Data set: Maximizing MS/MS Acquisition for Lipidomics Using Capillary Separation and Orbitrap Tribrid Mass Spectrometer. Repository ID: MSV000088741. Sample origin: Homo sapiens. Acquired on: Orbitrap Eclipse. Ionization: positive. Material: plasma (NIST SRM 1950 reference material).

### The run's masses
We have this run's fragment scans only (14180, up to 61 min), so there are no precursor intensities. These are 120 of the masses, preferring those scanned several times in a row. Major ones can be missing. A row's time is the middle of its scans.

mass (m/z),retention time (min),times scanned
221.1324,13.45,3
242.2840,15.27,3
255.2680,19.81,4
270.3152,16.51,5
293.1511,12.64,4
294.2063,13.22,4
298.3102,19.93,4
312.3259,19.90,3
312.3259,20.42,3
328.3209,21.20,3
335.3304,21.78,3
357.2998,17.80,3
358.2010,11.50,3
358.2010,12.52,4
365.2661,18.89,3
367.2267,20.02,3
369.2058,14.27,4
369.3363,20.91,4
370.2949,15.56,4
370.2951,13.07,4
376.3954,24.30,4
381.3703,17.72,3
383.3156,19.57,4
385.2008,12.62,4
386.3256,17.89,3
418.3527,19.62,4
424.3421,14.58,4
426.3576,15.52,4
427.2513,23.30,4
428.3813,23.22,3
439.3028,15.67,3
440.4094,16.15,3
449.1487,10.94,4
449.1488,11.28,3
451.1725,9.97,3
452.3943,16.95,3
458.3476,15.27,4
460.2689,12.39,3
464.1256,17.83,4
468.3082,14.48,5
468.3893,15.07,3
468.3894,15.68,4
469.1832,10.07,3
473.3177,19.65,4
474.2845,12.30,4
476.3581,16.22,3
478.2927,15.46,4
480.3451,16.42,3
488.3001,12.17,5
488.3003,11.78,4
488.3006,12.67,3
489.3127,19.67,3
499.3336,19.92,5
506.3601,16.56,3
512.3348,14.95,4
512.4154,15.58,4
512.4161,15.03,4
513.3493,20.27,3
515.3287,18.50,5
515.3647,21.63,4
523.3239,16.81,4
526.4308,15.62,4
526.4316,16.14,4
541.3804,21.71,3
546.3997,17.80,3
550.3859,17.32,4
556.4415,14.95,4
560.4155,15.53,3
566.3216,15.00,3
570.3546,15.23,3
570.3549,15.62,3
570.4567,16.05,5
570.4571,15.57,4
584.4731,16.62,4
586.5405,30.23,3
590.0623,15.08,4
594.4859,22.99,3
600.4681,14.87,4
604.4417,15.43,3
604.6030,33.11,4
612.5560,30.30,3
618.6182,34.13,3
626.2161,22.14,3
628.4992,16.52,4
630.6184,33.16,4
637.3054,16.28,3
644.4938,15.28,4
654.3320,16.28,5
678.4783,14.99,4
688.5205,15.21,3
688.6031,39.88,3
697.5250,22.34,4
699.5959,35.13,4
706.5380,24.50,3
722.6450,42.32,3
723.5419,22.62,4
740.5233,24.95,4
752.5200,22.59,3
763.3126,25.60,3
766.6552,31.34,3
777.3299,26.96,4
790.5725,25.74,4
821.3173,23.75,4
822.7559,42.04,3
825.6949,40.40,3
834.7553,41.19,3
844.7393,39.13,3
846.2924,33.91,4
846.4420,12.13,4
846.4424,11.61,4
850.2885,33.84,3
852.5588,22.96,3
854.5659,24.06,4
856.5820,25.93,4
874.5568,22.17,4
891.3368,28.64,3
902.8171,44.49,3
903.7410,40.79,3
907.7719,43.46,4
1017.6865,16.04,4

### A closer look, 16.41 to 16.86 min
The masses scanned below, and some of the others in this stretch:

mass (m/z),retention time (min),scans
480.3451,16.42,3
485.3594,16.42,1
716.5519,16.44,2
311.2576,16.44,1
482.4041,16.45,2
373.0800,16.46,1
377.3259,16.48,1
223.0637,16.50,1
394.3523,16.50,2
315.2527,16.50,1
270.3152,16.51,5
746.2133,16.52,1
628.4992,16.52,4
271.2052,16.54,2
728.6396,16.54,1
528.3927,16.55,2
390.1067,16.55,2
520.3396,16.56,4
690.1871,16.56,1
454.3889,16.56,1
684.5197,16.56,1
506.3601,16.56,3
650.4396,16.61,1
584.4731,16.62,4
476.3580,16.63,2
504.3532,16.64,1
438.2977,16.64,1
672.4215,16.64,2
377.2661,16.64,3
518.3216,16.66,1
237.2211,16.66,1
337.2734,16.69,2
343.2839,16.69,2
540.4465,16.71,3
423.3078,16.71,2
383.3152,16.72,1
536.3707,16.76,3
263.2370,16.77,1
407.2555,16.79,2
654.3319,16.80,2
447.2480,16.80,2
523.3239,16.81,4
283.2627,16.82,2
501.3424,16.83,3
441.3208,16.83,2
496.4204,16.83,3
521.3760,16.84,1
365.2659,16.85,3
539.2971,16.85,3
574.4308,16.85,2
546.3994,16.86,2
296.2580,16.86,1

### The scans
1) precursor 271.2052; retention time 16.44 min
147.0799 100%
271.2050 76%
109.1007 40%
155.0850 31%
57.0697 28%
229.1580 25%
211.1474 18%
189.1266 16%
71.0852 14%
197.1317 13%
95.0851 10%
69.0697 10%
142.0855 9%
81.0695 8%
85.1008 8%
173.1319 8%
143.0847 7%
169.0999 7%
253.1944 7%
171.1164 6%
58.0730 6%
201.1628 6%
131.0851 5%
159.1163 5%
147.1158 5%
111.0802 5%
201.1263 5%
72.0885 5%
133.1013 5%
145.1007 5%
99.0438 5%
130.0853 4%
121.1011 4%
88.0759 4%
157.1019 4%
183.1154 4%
Composition C19H27O+; not identified further.
Fragment ions: 57.0697 = C4H9+ | 69.0697 = C5H9+ | 71.0852 = C5H11+ | 81.0695 = C6H9+ | 85.1008 = C6H13+ | 95.0851 = C7H11+ | 109.1007 = C8H13+ | 111.0802 = C7H11O+ | 121.1011 = C9H13+ | 131.0851 = C10H11+ | 133.1013 = C10H13+ | 143.0847 = C11H11+ | 145.1007 = C11H13+ | 147.0799 = C10H11O+ | 147.1158 = C11H15+ | 155.0850 = C12H11+ | 159.1163 = C12H15+ | 169.0999 = C13H13+ | 171.1164 = C13H15+ | 173.1319 = C13H17+ | 189.1266 = C13H17O+ | 197.1317 = C15H17+ | 201.1263 = C14H17O+ | 201.1628 = C15H21+ | 211.1474 = C16H19+ | 229.1580 = C16H21O+ | 253.1944 = C19H25+ | 271.2050 = C19H27O+ (precursor)

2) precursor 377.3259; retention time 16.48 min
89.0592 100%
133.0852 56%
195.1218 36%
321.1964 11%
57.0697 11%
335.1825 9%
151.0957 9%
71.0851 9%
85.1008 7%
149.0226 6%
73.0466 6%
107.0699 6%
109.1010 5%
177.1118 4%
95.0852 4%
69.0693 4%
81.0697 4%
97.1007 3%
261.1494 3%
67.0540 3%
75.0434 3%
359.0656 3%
[M+H]+ of C21H44O5; a weak lead is 2-[2-[2-(2-tridecoxyethoxy)ethoxy]ethoxy]ethanol, CCCCCCCCCCCCCOCCOCCOCCOCCO or something close to it.
Fragment ions: 57.0697 = C4H9+ | 69.0693 = C5H9+ | 71.0851 = C5H11+ | 81.0697 = C6H9+ | 85.1008 = C6H13+ | 95.0852 = C7H11+ | 107.0699 = C4H11O3+ | 109.1010 = C8H13+ | 151.0957 = C6H15O4+ | 195.1218 = C8H19O5+

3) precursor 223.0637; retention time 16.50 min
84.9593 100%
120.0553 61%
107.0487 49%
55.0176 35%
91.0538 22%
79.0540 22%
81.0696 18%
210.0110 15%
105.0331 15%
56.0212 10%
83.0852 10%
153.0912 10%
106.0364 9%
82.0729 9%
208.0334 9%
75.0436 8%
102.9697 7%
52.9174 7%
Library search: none. Formula: undetermined. By mass alone: 120.0553 C6H6N3+, 107.0487 C7H7O+, 91.0538 C7H7+, 83.0852 C6H11+, 81.0696 C6H9+, 79.0540 C6H7+, 75.0436 C3H7O2+, 55.0176 C3H3O+.

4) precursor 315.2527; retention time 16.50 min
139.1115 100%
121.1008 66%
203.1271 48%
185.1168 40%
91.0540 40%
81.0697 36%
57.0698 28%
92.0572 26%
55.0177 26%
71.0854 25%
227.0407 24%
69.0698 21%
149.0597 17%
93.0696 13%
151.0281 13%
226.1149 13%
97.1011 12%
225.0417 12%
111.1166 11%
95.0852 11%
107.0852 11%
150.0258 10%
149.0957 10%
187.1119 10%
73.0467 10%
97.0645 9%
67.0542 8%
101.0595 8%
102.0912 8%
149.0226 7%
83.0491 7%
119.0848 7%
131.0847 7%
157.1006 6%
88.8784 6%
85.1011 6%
Level 3: C18H34O4 | [M+H]+ | Dibutyl sebacate or isomer | CCCCOC(=O)CCCCCCCCC(=O)OCCCC.
Fragment ions: 55.0177 = C3H3O+ | 57.0698 = C4H9+ | 67.0542 = C5H7+ | 69.0698 = C5H9+ | 81.0697 = C6H9+ | 83.0491 = C5H7O+ | 91.0540 = C7H7+ | 93.0696 = C7H9+ | 95.0852 = C7H11+ | 97.0645 = C6H9O+ | 97.1011 = C7H13+ | 101.0595 = C5H9O2+ | 107.0852 = C8H11+ | 111.1166 = C8H15+ | 119.0848 = C9H11+ | 121.1008 = C9H13+ | 131.0847 = C10H11+ | 139.1115 = C9H15O+ | 149.0957 = C10H13O+ | 185.1168 = C10H17O3+ | 203.1271 = C10H19O4+

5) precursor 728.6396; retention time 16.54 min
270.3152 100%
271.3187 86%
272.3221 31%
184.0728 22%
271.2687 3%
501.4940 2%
Best ion formula, uncertain: C43H86NO7+.
Fragment ions: 270.3152 = C18H40N+

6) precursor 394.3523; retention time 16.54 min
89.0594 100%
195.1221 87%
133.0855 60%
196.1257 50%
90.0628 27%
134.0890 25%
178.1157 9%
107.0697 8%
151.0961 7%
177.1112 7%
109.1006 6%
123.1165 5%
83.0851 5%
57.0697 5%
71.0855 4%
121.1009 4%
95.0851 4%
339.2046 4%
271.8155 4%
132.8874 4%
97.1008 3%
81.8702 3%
Appears at about the same time as scan 2, and the two masses fit one molecule, C21H44O5, as [M+H]+ there and [M+NH4]+ here. That would make the ion C21H48NO5+.
Fragment ions: 57.0697 = C4H9+ | 71.0855 = C5H11+ | 83.0851 = C6H11+ | 95.0851 = C7H11+ | 107.0697 = C4H11O3+ | 109.1006 = C8H13+ | 121.1009 = C9H13+ | 123.1165 = C9H15+ | 151.0961 = C6H15O4+ | 195.1221 = C8H19O5+
Structure candidates for C21H44O5 [M+NH4]+, most likely first: 2-[2-[2-(2-tridecoxyethoxy)ethoxy]ethoxy]ethanol, CCCCCCCCCCCCCOCCOCCOCCOCCO, p=0.13 | 2-[2-[2-(2-tridecan-7-yloxyethoxy)ethoxy]ethoxy]ethanol, CCCCCCC(CCCCCC)OCCOCCOCCOCCO, p=0.06 | CCCCCCCCCCCC(C)OCCOCCOCCOCCO (in silico), p=0.04 | none of these, p=0.77

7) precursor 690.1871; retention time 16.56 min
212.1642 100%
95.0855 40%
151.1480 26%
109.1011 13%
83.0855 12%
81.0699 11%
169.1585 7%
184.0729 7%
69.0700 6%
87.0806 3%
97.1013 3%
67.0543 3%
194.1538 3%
The ion is best explained as C28H36NO19+.
Fragment ions: 69.0700 = C5H9+ | 81.0699 = C6H9+ | 83.0855 = C6H11+ | 95.0855 = C7H11+ | 109.1011 = C8H13+ | 151.1480 = C11H19+ | 169.1585 = C11H21O+ | 212.1642 = C12H22NO2+

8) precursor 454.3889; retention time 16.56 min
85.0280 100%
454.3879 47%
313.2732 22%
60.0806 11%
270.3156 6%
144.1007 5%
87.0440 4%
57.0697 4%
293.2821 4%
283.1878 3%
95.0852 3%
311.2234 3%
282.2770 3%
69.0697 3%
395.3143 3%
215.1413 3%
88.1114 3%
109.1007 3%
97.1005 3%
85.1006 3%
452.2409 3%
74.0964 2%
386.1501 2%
acylcarnitine; CAR 20:1; C27H51NO4; [M+H]+.
Fragment ions: 60.0806 = C3H10N+ | 85.0280 = C4H5O2+ | 144.1007 = C7H14NO2+ | 270.3156 = C18H40N+ | 313.2732 = C19H37O3+ | 454.3879 = C27H52NO4+ (precursor)

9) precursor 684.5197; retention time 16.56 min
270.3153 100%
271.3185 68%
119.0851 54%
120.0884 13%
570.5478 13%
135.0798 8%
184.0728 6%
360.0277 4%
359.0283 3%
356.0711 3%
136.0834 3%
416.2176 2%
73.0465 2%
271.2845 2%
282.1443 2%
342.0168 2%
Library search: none. Formula: undetermined. By mass alone: 135.0798 C9H11O+, 119.0851 C9H11+.

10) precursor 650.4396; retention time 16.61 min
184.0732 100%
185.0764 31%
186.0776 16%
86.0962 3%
Composition C33H65NO9P+; not identified further.
Fragment ions: 184.0732 = C5H15NO4P+

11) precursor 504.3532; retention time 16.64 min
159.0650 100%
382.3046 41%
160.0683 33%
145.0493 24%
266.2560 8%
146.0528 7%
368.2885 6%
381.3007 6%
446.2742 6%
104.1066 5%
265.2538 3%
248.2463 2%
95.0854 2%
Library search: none. Formula: undetermined. By mass alone: 159.0650 C7H11O4+, 145.0493 C6H9O4+, 104.1066 C5H14NO+.

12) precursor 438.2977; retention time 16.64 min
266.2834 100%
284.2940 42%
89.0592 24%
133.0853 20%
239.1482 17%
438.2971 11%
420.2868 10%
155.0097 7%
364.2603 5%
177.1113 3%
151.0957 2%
[M+H]+ of LPE O-16:1, C21H44NO6P; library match, given at the level the spectrum supports.
Fragment ions: 266.2834 = C18H36N+ | 284.2940 = C18H38NO+ | 438.2971 = C21H45NO6P+ (precursor)

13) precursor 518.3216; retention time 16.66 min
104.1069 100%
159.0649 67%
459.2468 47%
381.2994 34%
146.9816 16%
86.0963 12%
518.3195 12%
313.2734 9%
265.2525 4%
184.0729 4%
Level 3: C24H50NO7P | [M+Na]+ | LPC 16:0 or isomer.
Fragment ions: 86.0963 = C5H12N+ | 104.1069 = C5H14NO+ | 146.9816 = C2H5NaO4P+ | 313.2734 = C19H37O3+ | 459.2468 = C21H41NaO7P+ | 518.3195 = C24H50NNaO7P+ (precursor)

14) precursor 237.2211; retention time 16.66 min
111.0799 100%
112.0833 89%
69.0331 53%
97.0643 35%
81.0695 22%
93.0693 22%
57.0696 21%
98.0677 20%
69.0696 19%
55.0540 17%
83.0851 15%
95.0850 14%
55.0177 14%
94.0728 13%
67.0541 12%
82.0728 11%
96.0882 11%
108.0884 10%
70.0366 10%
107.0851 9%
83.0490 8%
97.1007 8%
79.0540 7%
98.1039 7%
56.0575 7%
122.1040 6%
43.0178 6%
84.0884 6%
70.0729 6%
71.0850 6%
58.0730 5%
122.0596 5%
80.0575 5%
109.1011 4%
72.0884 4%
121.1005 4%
Composition C16H29O+; not identified further.
Fragment ions: 43.0178 = C2H3O+ | 55.0177 = C3H3O+ | 55.0540 = C4H7+ | 57.0696 = C4H9+ | 67.0541 = C5H7+ | 69.0331 = C4H5O+ | 69.0696 = C5H9+ | 71.0850 = C5H11+ | 79.0540 = C6H7+ | 81.0695 = C6H9+ | 83.0490 = C5H7O+ | 83.0851 = C6H11+ | 93.0693 = C7H9+ | 95.0850 = C7H11+ | 97.0643 = C6H9O+ | 97.1007 = C7H13+ | 107.0851 = C8H11+ | 109.1011 = C8H13+ | 111.0799 = C7H11O+ | 121.1005 = C9H13+

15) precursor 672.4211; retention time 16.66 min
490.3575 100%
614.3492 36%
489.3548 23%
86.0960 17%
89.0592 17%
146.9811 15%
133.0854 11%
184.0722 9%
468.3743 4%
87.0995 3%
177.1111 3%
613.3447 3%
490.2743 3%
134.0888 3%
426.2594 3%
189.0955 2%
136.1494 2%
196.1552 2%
Likely formula C33H64NO9P ([M+Na]+, ion C33H64NNaO9P+).
Fragment ions: 86.0960 = C5H12N+ | 146.9811 = C2H5NaO4P+

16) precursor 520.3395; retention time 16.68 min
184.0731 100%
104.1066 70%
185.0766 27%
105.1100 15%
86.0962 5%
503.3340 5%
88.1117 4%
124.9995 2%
lysophosphatidylcholine; LPC 18:2; C26H50NO7P; [M+H]+.
Fragment ions: 86.0962 = C5H12N+ | 104.1066 = C5H14NO+ | 184.0731 = C5H15NO4P+

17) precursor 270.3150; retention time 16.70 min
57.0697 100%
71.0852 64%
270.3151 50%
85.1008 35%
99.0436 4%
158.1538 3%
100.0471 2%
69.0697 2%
Composition C18H40N+; not identified further. Possibly formed in the source.
Fragment ions: 57.0697 = C4H9+ | 71.0852 = C5H11+ | 85.1008 = C6H13+ | 270.3151 = C18H40N+ (precursor)

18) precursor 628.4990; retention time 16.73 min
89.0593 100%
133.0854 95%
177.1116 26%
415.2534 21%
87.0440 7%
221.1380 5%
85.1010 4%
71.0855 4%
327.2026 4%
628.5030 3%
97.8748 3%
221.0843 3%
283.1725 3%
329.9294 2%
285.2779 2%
Level 3: related to the [M+NH4]+ ion of Polidocanol, CCCCCCCCCCCCOCCOCCOCCOCCOCCOCCOCCOCCOCCO, with +C2H4 (+28.0313 Da). (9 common, 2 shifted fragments) Likely C32H66O10, observed as [M+NH4]+. The formula is firmer than the structure.
Fragment ions: 71.0855 = C5H11+ | 85.1010 = C6H13+ | 87.0440 = C4H7O2+ | 89.0593 = C4H9O2+ | 133.0854 = C6H13O3+ | 177.1116 = C8H17O4+ | 221.1380 = C10H21O5+ | 285.2779 = C18H37O2+ | 415.2534 = C18H39O10+ | 628.5030 = C32H70NO10+ (precursor)

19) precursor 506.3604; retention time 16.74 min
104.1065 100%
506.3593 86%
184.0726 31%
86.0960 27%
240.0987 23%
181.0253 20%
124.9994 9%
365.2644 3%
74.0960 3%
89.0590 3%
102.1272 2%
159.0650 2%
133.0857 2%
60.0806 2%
Lipid LPC O-18:2 (C26H52NO6P, [M+H]+); chains and positions are not fixed.
Fragment ions: 86.0960 = C5H12N+ | 104.1065 = C5H14NO+ | 124.9994 = C2H6O4P+ | 181.0253 = C5H10O5P+ | 184.0726 = C5H15NO4P+ | 240.0987 = C8H19NO5P+ | 506.3593 = C26H53NO6P+ (precursor)

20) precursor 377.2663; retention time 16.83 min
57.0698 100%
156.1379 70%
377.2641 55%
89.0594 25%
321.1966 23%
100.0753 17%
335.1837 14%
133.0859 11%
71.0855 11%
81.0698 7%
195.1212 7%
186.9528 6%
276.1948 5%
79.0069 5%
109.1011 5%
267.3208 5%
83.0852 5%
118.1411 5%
Composition C21H38NaO4+; not identified further. Another ion of the same compound would help confirm this.
Fragment ions: 57.0698 = C4H9+ | 71.0855 = C5H11+ | 81.0698 = C6H9+ | 83.0852 = C6H11+ | 109.1011 = C8H13+ | 377.2641 = C21H38NaO4+ (precursor)

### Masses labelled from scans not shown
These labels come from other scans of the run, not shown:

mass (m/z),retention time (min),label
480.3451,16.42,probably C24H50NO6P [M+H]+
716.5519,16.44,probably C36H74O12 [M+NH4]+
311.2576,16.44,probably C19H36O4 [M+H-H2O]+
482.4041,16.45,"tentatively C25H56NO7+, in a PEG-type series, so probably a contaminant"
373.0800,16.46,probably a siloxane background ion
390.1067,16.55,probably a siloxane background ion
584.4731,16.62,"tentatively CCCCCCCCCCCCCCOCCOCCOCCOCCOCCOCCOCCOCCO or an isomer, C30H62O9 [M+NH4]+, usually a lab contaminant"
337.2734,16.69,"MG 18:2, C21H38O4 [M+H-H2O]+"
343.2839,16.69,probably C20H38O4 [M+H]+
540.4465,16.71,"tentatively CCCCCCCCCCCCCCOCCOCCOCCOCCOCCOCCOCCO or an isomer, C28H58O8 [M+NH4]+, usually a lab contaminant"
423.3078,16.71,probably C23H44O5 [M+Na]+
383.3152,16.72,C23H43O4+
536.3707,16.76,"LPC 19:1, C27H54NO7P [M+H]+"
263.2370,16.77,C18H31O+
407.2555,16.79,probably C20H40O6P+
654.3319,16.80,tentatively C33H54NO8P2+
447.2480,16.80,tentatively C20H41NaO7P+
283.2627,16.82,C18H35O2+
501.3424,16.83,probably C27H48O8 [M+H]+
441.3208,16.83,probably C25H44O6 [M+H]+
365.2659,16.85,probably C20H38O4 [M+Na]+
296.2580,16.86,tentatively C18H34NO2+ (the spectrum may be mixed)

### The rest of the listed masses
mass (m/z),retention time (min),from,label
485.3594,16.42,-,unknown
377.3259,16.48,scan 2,"tentatively 2-[2-[2-(2-tridecoxyethoxy)ethoxy]ethoxy]ethanol or an isomer, C21H44O5 [M+H]+, usually a lab contaminant"
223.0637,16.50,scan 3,unknown
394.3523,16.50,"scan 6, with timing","probably [M+NH4]+ of the molecule that gives 377.3259 (C21H44O5), usually a lab contaminant"
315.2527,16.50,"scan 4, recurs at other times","tentatively Dibutyl sebacate or an isomer, C18H34O4 [M+H]+, usually a lab contaminant (perhaps background, or a peak's tail)"
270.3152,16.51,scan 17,C18H40N+
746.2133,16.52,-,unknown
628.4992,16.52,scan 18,"probably C32H66O10 [M+NH4]+, in a PEG-type series, so probably a contaminant"
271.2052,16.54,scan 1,C19H27O+
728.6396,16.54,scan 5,tentatively C43H86NO7+
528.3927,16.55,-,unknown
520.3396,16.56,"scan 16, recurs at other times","LPC 18:2, C26H50NO7P [M+H]+ (perhaps background, or a peak's tail)"
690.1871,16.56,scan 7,C28H36NO19+
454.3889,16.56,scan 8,"CAR 20:1, C27H51NO4 [M+H]+"
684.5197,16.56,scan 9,unknown
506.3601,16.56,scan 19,"LPC O-18:2, C26H52NO6P [M+H]+"
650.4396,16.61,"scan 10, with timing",probably [M+H]+ of the molecule that gives 672.4215 (C33H64NO9P)
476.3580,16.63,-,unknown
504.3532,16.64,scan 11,unknown
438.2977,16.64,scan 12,"putatively LPE O-16:1, C21H44NO6P [M+H]+"
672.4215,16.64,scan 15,probably C33H64NO9P [M+Na]+
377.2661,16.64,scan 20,probably C21H38NaO4+
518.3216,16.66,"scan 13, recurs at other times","tentatively LPC 16:0 or an isomer, C24H50NO7P [M+Na]+ (perhaps background, or a peak's tail)"
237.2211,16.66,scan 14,C16H29O+
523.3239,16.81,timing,probably [M+Na]+ of the molecule that gives 501.3424 (C27H48O8)
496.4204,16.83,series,"likely an ethoxylated polymer, in a series 44.026 Da apart in neutral mass"
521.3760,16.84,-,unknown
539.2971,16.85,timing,probably [M+K]+ of the molecule that gives 501.3424 (C27H48O8)
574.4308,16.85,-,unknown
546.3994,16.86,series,"likely an ethoxylated polymer, in a series 44.026 Da apart in neutral mass"

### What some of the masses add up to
- At 16.48 min, 2 masses probably come from one molecule, tentatively 2-[2-[2-(2-tridecoxyethoxy)ethoxy]ethoxy]ethanol or an isomer (C21H44O5), usually a lab contaminant: 377.3259 [M+H]+ and 394.3523 [M+NH4]+.
- At 16.64 min, 2 masses probably come from one molecule, C33H64NO9P: 672.4215 [M+Na]+ and 650.4396 [M+H]+.
- At 16.83 min, 3 masses probably come from one molecule, C27H48O8: 501.3424 [M+H]+, 523.3239 [M+Na]+ and 539.2971 [M+K]+.